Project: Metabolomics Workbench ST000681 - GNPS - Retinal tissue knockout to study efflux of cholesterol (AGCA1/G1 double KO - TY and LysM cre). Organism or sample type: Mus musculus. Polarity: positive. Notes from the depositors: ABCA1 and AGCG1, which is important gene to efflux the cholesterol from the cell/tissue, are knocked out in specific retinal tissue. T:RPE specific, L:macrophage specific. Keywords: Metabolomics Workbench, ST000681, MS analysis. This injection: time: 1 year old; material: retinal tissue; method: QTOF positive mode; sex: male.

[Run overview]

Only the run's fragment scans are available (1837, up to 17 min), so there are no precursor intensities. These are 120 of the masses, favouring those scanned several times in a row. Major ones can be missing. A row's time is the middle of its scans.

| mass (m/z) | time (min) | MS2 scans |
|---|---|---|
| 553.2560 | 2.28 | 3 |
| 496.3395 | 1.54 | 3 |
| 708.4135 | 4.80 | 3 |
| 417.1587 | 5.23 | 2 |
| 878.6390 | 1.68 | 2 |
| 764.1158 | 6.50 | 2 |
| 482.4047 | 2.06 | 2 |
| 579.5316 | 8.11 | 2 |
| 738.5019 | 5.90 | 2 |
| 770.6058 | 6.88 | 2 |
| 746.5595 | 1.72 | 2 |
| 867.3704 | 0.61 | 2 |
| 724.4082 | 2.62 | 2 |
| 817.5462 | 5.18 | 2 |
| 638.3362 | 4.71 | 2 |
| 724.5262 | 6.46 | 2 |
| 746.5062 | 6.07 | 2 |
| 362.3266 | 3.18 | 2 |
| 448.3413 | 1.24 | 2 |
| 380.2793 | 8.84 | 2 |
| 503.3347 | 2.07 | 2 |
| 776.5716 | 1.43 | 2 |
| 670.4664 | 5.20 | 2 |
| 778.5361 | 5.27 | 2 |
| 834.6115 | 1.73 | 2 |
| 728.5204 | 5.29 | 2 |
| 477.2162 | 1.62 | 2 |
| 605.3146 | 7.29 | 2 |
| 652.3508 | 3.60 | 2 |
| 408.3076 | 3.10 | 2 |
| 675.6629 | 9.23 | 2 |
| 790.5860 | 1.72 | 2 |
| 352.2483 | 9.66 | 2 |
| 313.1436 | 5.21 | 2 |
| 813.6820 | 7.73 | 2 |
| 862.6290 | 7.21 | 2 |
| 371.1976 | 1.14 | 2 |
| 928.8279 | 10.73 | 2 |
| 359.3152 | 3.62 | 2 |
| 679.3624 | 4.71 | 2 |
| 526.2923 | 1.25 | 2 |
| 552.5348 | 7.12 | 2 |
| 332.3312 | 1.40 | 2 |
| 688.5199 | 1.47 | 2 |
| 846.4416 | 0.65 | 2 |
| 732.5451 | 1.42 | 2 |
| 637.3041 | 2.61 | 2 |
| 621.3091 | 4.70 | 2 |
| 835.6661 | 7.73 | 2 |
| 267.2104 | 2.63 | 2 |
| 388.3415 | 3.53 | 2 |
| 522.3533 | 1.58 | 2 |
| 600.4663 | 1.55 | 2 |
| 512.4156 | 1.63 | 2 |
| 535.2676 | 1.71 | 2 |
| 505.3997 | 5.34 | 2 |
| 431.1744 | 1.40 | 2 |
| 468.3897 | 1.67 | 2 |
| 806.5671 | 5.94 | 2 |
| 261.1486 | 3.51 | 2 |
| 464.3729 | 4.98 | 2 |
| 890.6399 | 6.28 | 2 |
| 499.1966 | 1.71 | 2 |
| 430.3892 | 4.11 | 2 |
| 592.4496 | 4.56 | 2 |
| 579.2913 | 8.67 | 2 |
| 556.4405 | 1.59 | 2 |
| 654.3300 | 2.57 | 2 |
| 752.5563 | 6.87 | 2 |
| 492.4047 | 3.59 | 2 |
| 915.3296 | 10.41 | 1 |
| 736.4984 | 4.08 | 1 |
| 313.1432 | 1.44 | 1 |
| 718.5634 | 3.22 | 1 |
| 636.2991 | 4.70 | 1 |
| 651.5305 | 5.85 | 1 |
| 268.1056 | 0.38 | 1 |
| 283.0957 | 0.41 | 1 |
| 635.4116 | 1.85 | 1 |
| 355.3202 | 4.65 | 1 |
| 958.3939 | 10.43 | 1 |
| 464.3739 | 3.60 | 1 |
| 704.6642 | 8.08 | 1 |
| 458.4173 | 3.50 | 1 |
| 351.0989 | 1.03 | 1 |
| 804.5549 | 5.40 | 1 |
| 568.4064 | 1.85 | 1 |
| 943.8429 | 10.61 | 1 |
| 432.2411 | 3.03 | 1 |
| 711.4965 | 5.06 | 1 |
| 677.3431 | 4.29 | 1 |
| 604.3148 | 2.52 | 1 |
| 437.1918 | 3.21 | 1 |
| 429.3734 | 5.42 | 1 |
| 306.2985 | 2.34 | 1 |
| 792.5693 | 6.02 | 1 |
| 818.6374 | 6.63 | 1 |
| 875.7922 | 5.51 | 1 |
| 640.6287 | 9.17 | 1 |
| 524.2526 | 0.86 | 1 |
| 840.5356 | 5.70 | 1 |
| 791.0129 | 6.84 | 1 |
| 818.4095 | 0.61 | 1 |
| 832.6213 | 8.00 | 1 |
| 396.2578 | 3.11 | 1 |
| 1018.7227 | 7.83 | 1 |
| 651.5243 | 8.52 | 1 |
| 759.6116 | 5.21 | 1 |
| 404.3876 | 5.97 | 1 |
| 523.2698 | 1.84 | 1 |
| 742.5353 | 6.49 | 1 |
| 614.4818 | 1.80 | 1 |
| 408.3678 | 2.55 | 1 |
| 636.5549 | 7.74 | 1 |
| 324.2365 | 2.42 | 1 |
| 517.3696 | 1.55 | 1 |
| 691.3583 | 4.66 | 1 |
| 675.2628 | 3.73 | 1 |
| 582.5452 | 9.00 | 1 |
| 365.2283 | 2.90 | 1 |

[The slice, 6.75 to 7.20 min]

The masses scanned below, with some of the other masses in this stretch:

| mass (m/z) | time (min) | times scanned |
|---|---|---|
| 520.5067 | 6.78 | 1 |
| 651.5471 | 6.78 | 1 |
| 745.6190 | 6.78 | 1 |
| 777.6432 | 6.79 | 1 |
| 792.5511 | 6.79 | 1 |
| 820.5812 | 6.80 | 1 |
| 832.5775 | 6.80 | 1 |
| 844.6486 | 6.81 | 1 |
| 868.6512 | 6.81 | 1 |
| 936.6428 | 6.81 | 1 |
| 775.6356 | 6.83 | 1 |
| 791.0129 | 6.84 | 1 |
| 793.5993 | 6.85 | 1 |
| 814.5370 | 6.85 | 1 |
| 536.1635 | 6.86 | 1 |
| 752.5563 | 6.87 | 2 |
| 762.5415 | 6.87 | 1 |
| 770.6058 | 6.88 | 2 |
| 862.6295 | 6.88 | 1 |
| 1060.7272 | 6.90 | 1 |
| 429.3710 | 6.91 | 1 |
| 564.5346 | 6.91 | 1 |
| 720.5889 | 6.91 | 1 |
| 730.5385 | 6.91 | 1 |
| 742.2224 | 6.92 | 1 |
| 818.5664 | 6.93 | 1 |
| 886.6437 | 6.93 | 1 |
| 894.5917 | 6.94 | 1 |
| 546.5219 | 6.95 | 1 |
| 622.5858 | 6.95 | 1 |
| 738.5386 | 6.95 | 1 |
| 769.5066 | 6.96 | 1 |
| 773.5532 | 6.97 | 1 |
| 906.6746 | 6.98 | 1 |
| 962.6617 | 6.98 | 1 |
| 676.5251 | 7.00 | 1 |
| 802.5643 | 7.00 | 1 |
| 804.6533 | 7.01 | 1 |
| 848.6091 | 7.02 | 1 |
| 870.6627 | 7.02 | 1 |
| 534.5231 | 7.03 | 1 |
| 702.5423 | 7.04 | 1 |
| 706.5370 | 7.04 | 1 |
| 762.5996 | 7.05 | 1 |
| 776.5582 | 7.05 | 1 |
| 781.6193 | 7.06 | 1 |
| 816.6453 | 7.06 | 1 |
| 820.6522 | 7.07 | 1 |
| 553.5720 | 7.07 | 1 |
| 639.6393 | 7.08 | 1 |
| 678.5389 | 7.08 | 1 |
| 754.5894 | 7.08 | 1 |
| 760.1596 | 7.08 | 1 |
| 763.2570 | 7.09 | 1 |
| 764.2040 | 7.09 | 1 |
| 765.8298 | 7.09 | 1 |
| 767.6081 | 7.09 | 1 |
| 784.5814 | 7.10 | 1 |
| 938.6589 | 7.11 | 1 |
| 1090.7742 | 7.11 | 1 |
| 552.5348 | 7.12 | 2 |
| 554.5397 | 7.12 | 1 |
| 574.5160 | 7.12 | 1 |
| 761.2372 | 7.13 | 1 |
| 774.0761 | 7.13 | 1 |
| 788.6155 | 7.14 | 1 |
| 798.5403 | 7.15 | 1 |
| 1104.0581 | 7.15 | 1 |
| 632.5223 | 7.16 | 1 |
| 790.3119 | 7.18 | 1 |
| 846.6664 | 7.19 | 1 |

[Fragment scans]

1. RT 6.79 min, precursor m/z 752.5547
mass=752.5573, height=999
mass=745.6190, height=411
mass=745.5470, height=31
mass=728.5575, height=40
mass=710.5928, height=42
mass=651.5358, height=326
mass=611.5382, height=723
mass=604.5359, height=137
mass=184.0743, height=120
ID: Ion formula probably C43H79NO7P+.
Fragment ions:
  752.5573 C43H79NO7P+ (precursor)
  611.5382 C41H71O3+
  184.0743 C5H15NO4P+

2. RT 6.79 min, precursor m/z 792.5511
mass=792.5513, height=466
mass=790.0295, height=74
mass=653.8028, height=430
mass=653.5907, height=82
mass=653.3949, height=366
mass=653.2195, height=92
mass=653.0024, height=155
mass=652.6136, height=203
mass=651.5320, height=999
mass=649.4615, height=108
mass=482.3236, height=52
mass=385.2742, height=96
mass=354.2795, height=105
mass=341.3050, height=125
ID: PE 40:6, C45H78NO8P, [M+H]+; phosphatidylethanolamine by its class-specific fragments.
Fragment ions:
  792.5513 C45H79NO8P+ (precursor)
  653.5907 C44H77O3+
  649.4615 C38H66O6P+
  482.3236 C23H49NO7P+
  341.3050 C21H41O3+

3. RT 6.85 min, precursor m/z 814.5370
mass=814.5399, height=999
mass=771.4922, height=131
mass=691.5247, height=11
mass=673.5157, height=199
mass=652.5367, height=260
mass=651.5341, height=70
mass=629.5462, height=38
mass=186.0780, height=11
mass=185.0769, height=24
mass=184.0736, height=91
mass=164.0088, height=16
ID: Comes out with scan 2, and the two masses fit one molecule, C45H78NO8P, as [M+H]+ there and [M+Na]+ here. The ion is then C45H78NNaO8P+.
Fragment ions:
  814.5399 C45H78NNaO8P+ (precursor)
  771.4922 C43H73NaO8P+ (C2H5N lost)
  164.0088 C2H8NNaO4P+

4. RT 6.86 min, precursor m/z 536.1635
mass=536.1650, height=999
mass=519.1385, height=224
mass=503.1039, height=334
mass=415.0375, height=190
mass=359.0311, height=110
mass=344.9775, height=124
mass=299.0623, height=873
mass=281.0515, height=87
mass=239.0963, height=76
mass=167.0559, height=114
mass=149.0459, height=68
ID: Likely siloxane background ion.

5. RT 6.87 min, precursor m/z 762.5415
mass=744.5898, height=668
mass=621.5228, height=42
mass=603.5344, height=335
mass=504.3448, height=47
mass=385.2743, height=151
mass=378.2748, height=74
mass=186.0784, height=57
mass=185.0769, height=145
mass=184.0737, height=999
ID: Level 3: PC O-36:7 | C44H76NO7P | [M+H]+.
Fragment ions:
  603.5344 C39H71O4+
  504.3448 C26H51NO6P+
  378.2748 C19H41NO4P+
  184.0737 C5H15NO4P+

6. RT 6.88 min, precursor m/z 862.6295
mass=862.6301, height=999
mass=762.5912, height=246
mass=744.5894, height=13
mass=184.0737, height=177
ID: PC 42:6, C50H88NO8P, [M+H]+; phosphatidylcholine by its class-specific fragments.
Fragment ions:
  862.6301 C50H89NO8P+ (precursor)
  184.0737 C5H15NO4P+

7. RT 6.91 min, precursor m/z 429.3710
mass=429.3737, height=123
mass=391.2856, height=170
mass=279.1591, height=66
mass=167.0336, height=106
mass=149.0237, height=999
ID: Ion formula probably C29H49O2+. This scan alone may not settle the call. Some main peaks are unassigned, so the spectrum may be mixed.

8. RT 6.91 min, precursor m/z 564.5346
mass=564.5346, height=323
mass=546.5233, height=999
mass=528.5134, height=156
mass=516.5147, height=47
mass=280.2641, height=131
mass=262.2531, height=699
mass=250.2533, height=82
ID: A weak lead: Cer 36:2;O2, C36H69NO3, [M+H]+.
Fragment ions:
  564.5346 C36H70NO3+ (precursor)
  546.5233 C36H68NO2+ (H2O lost)
  528.5134 C36H66NO+ (2 H2O lost)
  516.5147 C35H66NO+ (CH4O2 lost)
  280.2641 C18H34NO+
  262.2531 C18H32N+
  250.2533 C17H32N+

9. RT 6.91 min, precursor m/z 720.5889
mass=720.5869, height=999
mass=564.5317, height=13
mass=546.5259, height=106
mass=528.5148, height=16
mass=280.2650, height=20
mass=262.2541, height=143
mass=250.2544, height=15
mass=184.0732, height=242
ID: Lipid: PC O-32:0 (C40H82NO7P, [M+H]+).
Fragment ions:
  720.5869 C40H83NO7P+ (precursor)
  280.2650 C18H34NO+
  262.2541 C18H32N+
  250.2544 C17H32N+
  184.0732 C5H15NO4P+

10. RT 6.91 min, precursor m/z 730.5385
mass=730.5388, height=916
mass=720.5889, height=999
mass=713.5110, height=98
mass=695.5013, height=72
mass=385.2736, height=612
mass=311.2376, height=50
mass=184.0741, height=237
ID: Fragments are those of a diacylglycerol. Mass fits DG 22:6_22:6, C47H68O5, as [M+NH4]+.
Fragment ions:
  730.5388 C47H72NO5+ (precursor)
  713.5110 C47H69O5+ (NH3 lost)
  695.5013 C47H67O4+ (H2O + NH3 lost)
  385.2736 C25H37O3+
  311.2376 C22H31O+

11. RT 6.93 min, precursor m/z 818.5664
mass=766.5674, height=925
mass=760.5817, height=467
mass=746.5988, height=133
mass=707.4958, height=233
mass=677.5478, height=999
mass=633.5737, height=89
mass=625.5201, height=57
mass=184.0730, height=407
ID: The ion is C47H81NO8P+. This scan alone may not settle the call.

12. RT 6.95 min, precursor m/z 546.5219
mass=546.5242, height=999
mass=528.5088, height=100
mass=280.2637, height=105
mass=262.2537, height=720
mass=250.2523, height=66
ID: Elutes with scan 8, and the two masses fit one molecule, C36H69NO3, as [M+H]+ there and [M+H-H2O]+ here. So this ion is probably C36H68NO2+.
Fragment ions:
  546.5242 C36H68NO2+ (precursor)
  280.2637 C18H34NO+
  262.2537 C18H32N+
  250.2523 C17H32N+

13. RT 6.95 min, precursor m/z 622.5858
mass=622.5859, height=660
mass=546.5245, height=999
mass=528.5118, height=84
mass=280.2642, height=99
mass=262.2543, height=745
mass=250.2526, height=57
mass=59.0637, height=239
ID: Tentative formulas, best first: C38H76N3O3+, score 0.17.

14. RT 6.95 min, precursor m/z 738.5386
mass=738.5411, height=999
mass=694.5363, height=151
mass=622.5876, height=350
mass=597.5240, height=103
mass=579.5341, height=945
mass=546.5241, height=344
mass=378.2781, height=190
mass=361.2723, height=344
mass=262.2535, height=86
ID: Ion formula probably C42H77NO7P+.
Fragment ions:
  738.5411 C42H77NO7P+ (precursor)
  694.5363 C41H75O6P+•
  597.5240 C40H69O3+
  579.5341 C37H71O4+
  546.5241 C36H68NO2+
  361.2723 C23H37O3+
  262.2535 C18H32N+

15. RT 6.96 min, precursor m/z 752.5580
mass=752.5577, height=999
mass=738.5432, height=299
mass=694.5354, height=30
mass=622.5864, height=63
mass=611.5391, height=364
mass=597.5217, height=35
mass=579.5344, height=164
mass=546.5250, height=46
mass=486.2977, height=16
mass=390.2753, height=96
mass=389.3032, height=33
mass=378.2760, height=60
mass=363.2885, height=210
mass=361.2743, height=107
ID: Likely the lipid PE O-38:5 (C43H78NO7P, [M+H]+).
Fragment ions:
  752.5577 C43H79NO7P+ (precursor)
  738.5432 C42H77NO7P+ (CH2 lost)
  611.5391 C41H71O3+
  579.5344 C37H71O4+
  546.5250 C36H68NO2+
  486.2977 C25H45NO6P+
  390.2753 C20H41NO4P+
  389.3032 C25H41O3+
  378.2760 C19H41NO4P+
  363.2885 C23H39O3+
  361.2743 C23H37O3+

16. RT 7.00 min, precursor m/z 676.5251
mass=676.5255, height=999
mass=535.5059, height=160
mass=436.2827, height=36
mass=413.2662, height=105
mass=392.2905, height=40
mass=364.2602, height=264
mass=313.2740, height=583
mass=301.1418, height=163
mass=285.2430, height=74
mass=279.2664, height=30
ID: Level 3: C37H74NO7P | [M+H]+ | PE O-32:1 or isomer. Belongs to ether phosphatidylethanolamine.
Fragment ions:
  676.5255 C37H75NO7P+ (precursor)
  392.2905 C20H43NO4P+
  364.2602 C18H39NO4P+
  313.2740 C19H37O3+
  285.2430 C17H33O3+

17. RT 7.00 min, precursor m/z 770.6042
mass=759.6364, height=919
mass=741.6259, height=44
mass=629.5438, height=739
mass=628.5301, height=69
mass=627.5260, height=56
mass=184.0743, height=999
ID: Level 3: PC O-36:3 | C44H84NO7P | [M+H]+.
Fragment ions:
  184.0743 C5H15NO4P+

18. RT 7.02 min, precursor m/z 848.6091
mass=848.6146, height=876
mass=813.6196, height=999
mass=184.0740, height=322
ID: Ion formula probably C49H87NO8P+. This scan alone may not settle the call.

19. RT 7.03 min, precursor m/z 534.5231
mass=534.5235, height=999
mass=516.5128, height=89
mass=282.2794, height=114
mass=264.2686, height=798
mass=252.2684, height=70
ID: The ion is C35H68NO2+. Likely class: Sphingolipids.
Fragment ions:
  534.5235 C35H68NO2+ (precursor)
  516.5128 C35H66NO+ (H2O lost)
  282.2794 C18H36NO+
  264.2686 C18H34N+
  252.2684 C17H34N+

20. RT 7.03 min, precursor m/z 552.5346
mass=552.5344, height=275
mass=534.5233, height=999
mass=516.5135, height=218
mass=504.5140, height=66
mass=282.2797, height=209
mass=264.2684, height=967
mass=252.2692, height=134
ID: Fragments are those of a ceramide. Mass fits Cer 18:1;O2/17:0, C35H69NO3, as [M+H]+. Double-bond positions are not determined.
Fragment ions:
  552.5344 C35H70NO3+ (precursor)
  534.5233 C35H68NO2+ (H2O lost)
  516.5135 C35H66NO+ (2 H2O lost)
  504.5140 C34H66NO+ (CH4O2 lost)
  282.2797 C18H36NO+
  264.2684 C18H34N+
  252.2692 C17H34N+

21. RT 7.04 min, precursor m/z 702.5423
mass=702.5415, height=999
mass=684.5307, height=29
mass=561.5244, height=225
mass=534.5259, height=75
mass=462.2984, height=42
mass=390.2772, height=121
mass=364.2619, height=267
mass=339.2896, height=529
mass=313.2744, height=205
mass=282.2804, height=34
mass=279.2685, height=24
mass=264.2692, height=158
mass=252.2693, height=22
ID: Ion C39H77NO7P+, likely [M+H]+ of C39H76NO7P; structure open. Likely class: Glycerophospholipids.
Fragment ions:
  702.5415 C39H77NO7P+ (precursor)
  684.5307 C39H75NO6P+ (H2O lost)
  561.5244 C37H69O3+
  534.5259 C35H68NO2+
  462.2984 C23H45NO6P+
  390.2772 C20H41NO4P+
  339.2896 C21H39O3+
  313.2744 C19H37O3+
  282.2804 C18H36NO+
  279.2685 C19H35O+
  264.2692 C18H34N+
  252.2693 C17H34N+

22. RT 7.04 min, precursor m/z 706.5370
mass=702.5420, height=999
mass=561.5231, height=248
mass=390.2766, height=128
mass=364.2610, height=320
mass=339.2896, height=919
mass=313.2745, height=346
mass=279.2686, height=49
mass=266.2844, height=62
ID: Ion formula probably C45H72NO5+. Likely class: Glycerolipids. This scan alone may not settle the call.
Fragment ions:
  390.2766 C24H38O4+•
  364.2610 C22H36O4+•
  339.2896 C21H39O3+
  313.2745 C19H37O3+
  279.2686 C19H35O+
  266.2844 C18H36N+

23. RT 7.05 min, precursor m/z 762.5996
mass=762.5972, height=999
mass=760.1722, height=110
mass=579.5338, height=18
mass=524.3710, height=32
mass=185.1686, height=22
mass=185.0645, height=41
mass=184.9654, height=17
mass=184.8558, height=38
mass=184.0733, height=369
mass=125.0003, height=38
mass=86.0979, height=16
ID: Lipid: PC 34:0 (C42H84NO8P, [M+H]+).
Fragment ions:
  762.5972 C42H85NO8P+ (precursor)
  579.5338 C37H71O4+
  524.3710 C26H55NO7P+
  184.0733 C5H15NO4P+
  125.0003 C2H6O4P+
  86.0979 C5H12N+

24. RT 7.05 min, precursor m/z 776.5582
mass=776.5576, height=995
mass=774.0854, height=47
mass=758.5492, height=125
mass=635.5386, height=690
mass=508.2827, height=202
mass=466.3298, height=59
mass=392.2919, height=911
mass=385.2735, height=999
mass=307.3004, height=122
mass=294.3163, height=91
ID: A weak lead: PE O-40:7, C45H78NO7P, [M+H]+.
Fragment ions:
  776.5576 C45H79NO7P+ (precursor)
  758.5492 C45H77NO6P+ (H2O lost)
  508.2827 C27H43NO6P+
  392.2919 C20H43NO4P+
  307.3004 C21H39O+
  294.3163 C20H40N+

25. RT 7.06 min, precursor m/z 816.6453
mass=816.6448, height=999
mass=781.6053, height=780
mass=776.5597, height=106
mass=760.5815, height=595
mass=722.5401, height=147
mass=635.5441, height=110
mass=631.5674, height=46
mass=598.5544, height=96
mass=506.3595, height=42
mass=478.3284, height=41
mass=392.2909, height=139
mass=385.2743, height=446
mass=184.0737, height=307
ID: Ion formula probably C46H91NO8P+. Likely class: Glycerophospholipids. This scan alone may not settle the call.
Fragment ions:
  816.6448 C46H91NO8P+ (precursor)
  760.5815 C42H83NO8P+ (C4H8 lost)
  631.5674 C41H75O4+
  506.3595 C26H53NO6P+
  478.3284 C24H49NO6P+
  392.2909 C20H43NO4P+
  184.0737 C5H15NO4P+

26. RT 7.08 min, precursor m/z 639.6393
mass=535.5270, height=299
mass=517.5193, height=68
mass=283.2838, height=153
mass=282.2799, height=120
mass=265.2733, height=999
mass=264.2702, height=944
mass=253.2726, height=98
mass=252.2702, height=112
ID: Ion formula probably C40H83N2O3+.

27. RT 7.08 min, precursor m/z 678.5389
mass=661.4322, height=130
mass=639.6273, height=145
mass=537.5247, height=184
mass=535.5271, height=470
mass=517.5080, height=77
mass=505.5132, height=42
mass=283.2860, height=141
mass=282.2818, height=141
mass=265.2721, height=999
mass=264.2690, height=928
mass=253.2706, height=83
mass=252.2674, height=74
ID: Ion formula probably C37H77NO7P+. This scan alone may not settle the call.
Fragment ions:
  537.5247 C35H69O3+
  282.2818 C18H36NO+
  264.2690 C18H34N+
  252.2674 C17H34N+

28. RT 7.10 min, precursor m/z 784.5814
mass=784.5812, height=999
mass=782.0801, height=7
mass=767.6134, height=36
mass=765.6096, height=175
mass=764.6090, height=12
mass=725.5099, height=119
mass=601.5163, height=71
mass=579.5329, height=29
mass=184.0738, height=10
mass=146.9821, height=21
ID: Appears at about the same time as scan 23, and the two masses fit one molecule, C42H84NO8P, as [M+H]+ there and [M+Na]+ here. That would make the ion C42H84NNaO8P+.
Fragment ions:
  784.5812 C42H84NNaO8P+ (precursor)
  725.5099 C39H75NaO8P+ (C3H9N lost)
  146.9821 C2H5NaO4P+

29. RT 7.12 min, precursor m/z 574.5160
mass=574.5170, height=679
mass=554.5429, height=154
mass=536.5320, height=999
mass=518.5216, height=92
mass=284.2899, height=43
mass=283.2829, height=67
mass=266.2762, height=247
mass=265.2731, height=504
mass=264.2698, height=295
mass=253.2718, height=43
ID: Appears at about the same time as scan 20, and together they fit one molecule, C35H69NO3, as [M+H]+ there and [M+Na]+ here. So this ion is probably C35H69NNaO3+.

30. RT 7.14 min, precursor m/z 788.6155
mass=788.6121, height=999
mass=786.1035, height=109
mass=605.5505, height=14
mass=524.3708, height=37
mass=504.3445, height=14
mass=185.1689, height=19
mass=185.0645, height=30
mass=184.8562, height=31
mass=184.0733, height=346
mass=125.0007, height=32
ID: Fragments are those of a phosphatidylcholine. Mass fits PC 36:1, C44H86NO8P, as [M+H]+.
Fragment ions:
  788.6121 C44H87NO8P+ (precursor)
  605.5505 C39H73O4+
  524.3708 C26H55NO7P+
  504.3445 C26H51NO6P+
  184.0733 C5H15NO4P+
  125.0007 C2H6O4P+

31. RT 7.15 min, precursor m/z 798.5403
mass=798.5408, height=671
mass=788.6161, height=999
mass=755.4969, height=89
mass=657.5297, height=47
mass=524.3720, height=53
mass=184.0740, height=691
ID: The ion is C45H78NNaO7P+. This ion alone may not settle the call.

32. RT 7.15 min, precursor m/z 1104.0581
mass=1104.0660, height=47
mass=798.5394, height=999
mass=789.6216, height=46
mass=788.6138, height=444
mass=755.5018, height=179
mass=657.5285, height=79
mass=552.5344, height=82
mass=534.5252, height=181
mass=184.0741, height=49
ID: Ion formula probably C70H139N2O6+. Some main peaks are unassigned, so the spectrum may be mixed.

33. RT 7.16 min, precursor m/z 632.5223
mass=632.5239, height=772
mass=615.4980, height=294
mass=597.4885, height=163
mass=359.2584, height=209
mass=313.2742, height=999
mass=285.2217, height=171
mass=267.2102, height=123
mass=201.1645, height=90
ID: [M+NH4]+ of DG 16:0_20:5, C39H66O5 (rule-based lipid annotation).
Fragment ions:
  632.5239 C39H70NO5+ (precursor)
  615.4980 C39H67O5+ (NH3 lost)
  597.4885 C39H65O4+ (H2O + NH3 lost)
  359.2584 C23H35O3+
  313.2742 C19H37O3+
  285.2217 C20H29O+
  267.2102 C20H27+
  201.1645 C15H21+

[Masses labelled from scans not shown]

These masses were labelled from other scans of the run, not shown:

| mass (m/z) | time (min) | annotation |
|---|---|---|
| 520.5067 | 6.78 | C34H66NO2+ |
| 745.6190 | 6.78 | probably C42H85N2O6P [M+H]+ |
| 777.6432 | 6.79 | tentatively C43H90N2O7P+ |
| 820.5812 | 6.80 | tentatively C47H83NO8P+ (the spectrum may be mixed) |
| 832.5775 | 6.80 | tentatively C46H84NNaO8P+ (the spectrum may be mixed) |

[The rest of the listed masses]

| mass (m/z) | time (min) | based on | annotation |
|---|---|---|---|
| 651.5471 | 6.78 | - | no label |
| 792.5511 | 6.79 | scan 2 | PE 40:6, C45H78NO8P [M+H]+ |
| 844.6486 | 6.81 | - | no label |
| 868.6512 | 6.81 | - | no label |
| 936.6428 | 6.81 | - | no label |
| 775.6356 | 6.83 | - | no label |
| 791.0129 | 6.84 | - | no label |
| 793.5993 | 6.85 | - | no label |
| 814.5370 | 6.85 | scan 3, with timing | probably [M+Na]+ of the molecule that gives 792.5511 (PE 40:6) |
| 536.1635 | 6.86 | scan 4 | probably a siloxane background ion |
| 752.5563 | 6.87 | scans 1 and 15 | likely PE O-38:5, C43H78NO7P [M+H]+ |
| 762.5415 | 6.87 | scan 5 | PC O-36:7, C44H76NO7P [M+H]+ |
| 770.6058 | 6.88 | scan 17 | PC O-36:3, C44H84NO7P [M+H]+ |
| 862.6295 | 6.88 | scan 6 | PC 42:6, C50H88NO8P [M+H]+ |
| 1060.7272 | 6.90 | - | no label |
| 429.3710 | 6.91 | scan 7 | tentatively C29H49O2+ (the spectrum may be mixed) |
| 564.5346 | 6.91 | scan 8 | tentatively Cer 36:2;O2, C36H69NO3 [M+H]+ |
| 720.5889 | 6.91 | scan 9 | PC O-32:0, C40H82NO7P [M+H]+ |
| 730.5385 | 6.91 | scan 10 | DG 22:6_22:6, C47H68O5 [M+NH4]+ |
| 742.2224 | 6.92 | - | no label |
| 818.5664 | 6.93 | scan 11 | probably C47H81NO8P+ |
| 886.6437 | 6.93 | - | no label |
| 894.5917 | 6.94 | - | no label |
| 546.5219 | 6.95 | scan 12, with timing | probably [M+H-H2O]+ of the molecule that gives 564.5346 (tentatively Cer 36:2;O2) |
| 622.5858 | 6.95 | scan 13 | no label |
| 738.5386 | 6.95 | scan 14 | tentatively C42H77NO7P+ |
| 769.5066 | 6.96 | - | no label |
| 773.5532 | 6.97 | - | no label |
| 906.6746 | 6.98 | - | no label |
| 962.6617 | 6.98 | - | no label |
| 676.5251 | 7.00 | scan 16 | tentatively PE O-32:1 or an isomer, C37H74NO7P [M+H]+ |
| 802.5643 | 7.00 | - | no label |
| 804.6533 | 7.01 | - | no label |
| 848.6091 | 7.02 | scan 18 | tentatively C49H87NO8P+ |
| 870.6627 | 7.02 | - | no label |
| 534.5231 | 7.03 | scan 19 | C35H68NO2+ |
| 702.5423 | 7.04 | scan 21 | probably C39H76NO7P [M+H]+ |
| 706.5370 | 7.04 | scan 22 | tentatively C45H72NO5+ |
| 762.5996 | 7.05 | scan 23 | PC 34:0, C42H84NO8P [M+H]+ |
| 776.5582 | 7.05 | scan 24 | tentatively PE O-40:7, C45H78NO7P [M+H]+ |
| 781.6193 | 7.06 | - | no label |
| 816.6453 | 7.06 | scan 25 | tentatively C46H91NO8P+ |
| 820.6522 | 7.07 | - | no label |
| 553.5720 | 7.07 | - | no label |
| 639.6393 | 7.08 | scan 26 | tentatively C40H83N2O3+ |
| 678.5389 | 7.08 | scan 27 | tentatively C37H77NO7P+ |
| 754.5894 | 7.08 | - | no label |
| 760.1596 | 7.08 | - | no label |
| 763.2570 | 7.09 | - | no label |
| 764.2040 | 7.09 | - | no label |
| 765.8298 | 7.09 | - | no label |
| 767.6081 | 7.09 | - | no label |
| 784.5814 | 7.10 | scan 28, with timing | probably [M+Na]+ of the molecule that gives 762.5996 (PC 34:0) |
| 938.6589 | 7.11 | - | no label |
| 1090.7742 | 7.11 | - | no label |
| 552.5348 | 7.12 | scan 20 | Cer 18:1;O2/17:0, C35H69NO3 [M+H]+ |
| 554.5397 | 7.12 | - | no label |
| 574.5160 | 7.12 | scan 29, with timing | probably [M+Na]+ of the molecule that gives 552.5348 (Cer 18:1;O2/17:0) |
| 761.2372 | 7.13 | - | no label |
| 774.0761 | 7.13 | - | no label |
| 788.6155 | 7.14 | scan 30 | PC 36:1, C44H86NO8P [M+H]+ |
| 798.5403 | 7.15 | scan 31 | probably C45H78NNaO7P+ |
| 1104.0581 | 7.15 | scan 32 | tentatively C70H139N2O6+ (the spectrum may be mixed) |
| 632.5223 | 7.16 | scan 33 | DG 16:0_20:5, C39H66O5 [M+NH4]+ |
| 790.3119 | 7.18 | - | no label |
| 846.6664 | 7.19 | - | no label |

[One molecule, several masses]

- At 6.79 min, 2 masses probably come from one molecule, PE 40:6 (C45H78NO8P): 792.5511 [M+H]+ and 814.5370 [M+Na]+.
- At 6.91 min, 2 masses probably come from one molecule, tentatively Cer 36:2;O2 (C36H69NO3): 564.5346 [M+H]+ and 546.5219 [M+H-H2O]+.
- At 7.05 min, 2 masses probably come from one molecule, PC 34:0 (C42H84NO8P): 762.5996 [M+H]+ and 784.5814 [M+Na]+.
- At 7.12 min, 2 masses probably come from one molecule, Cer 18:1;O2/17:0 (C35H69NO3): 552.5348 [M+H]+ and 574.5160 [M+Na]+.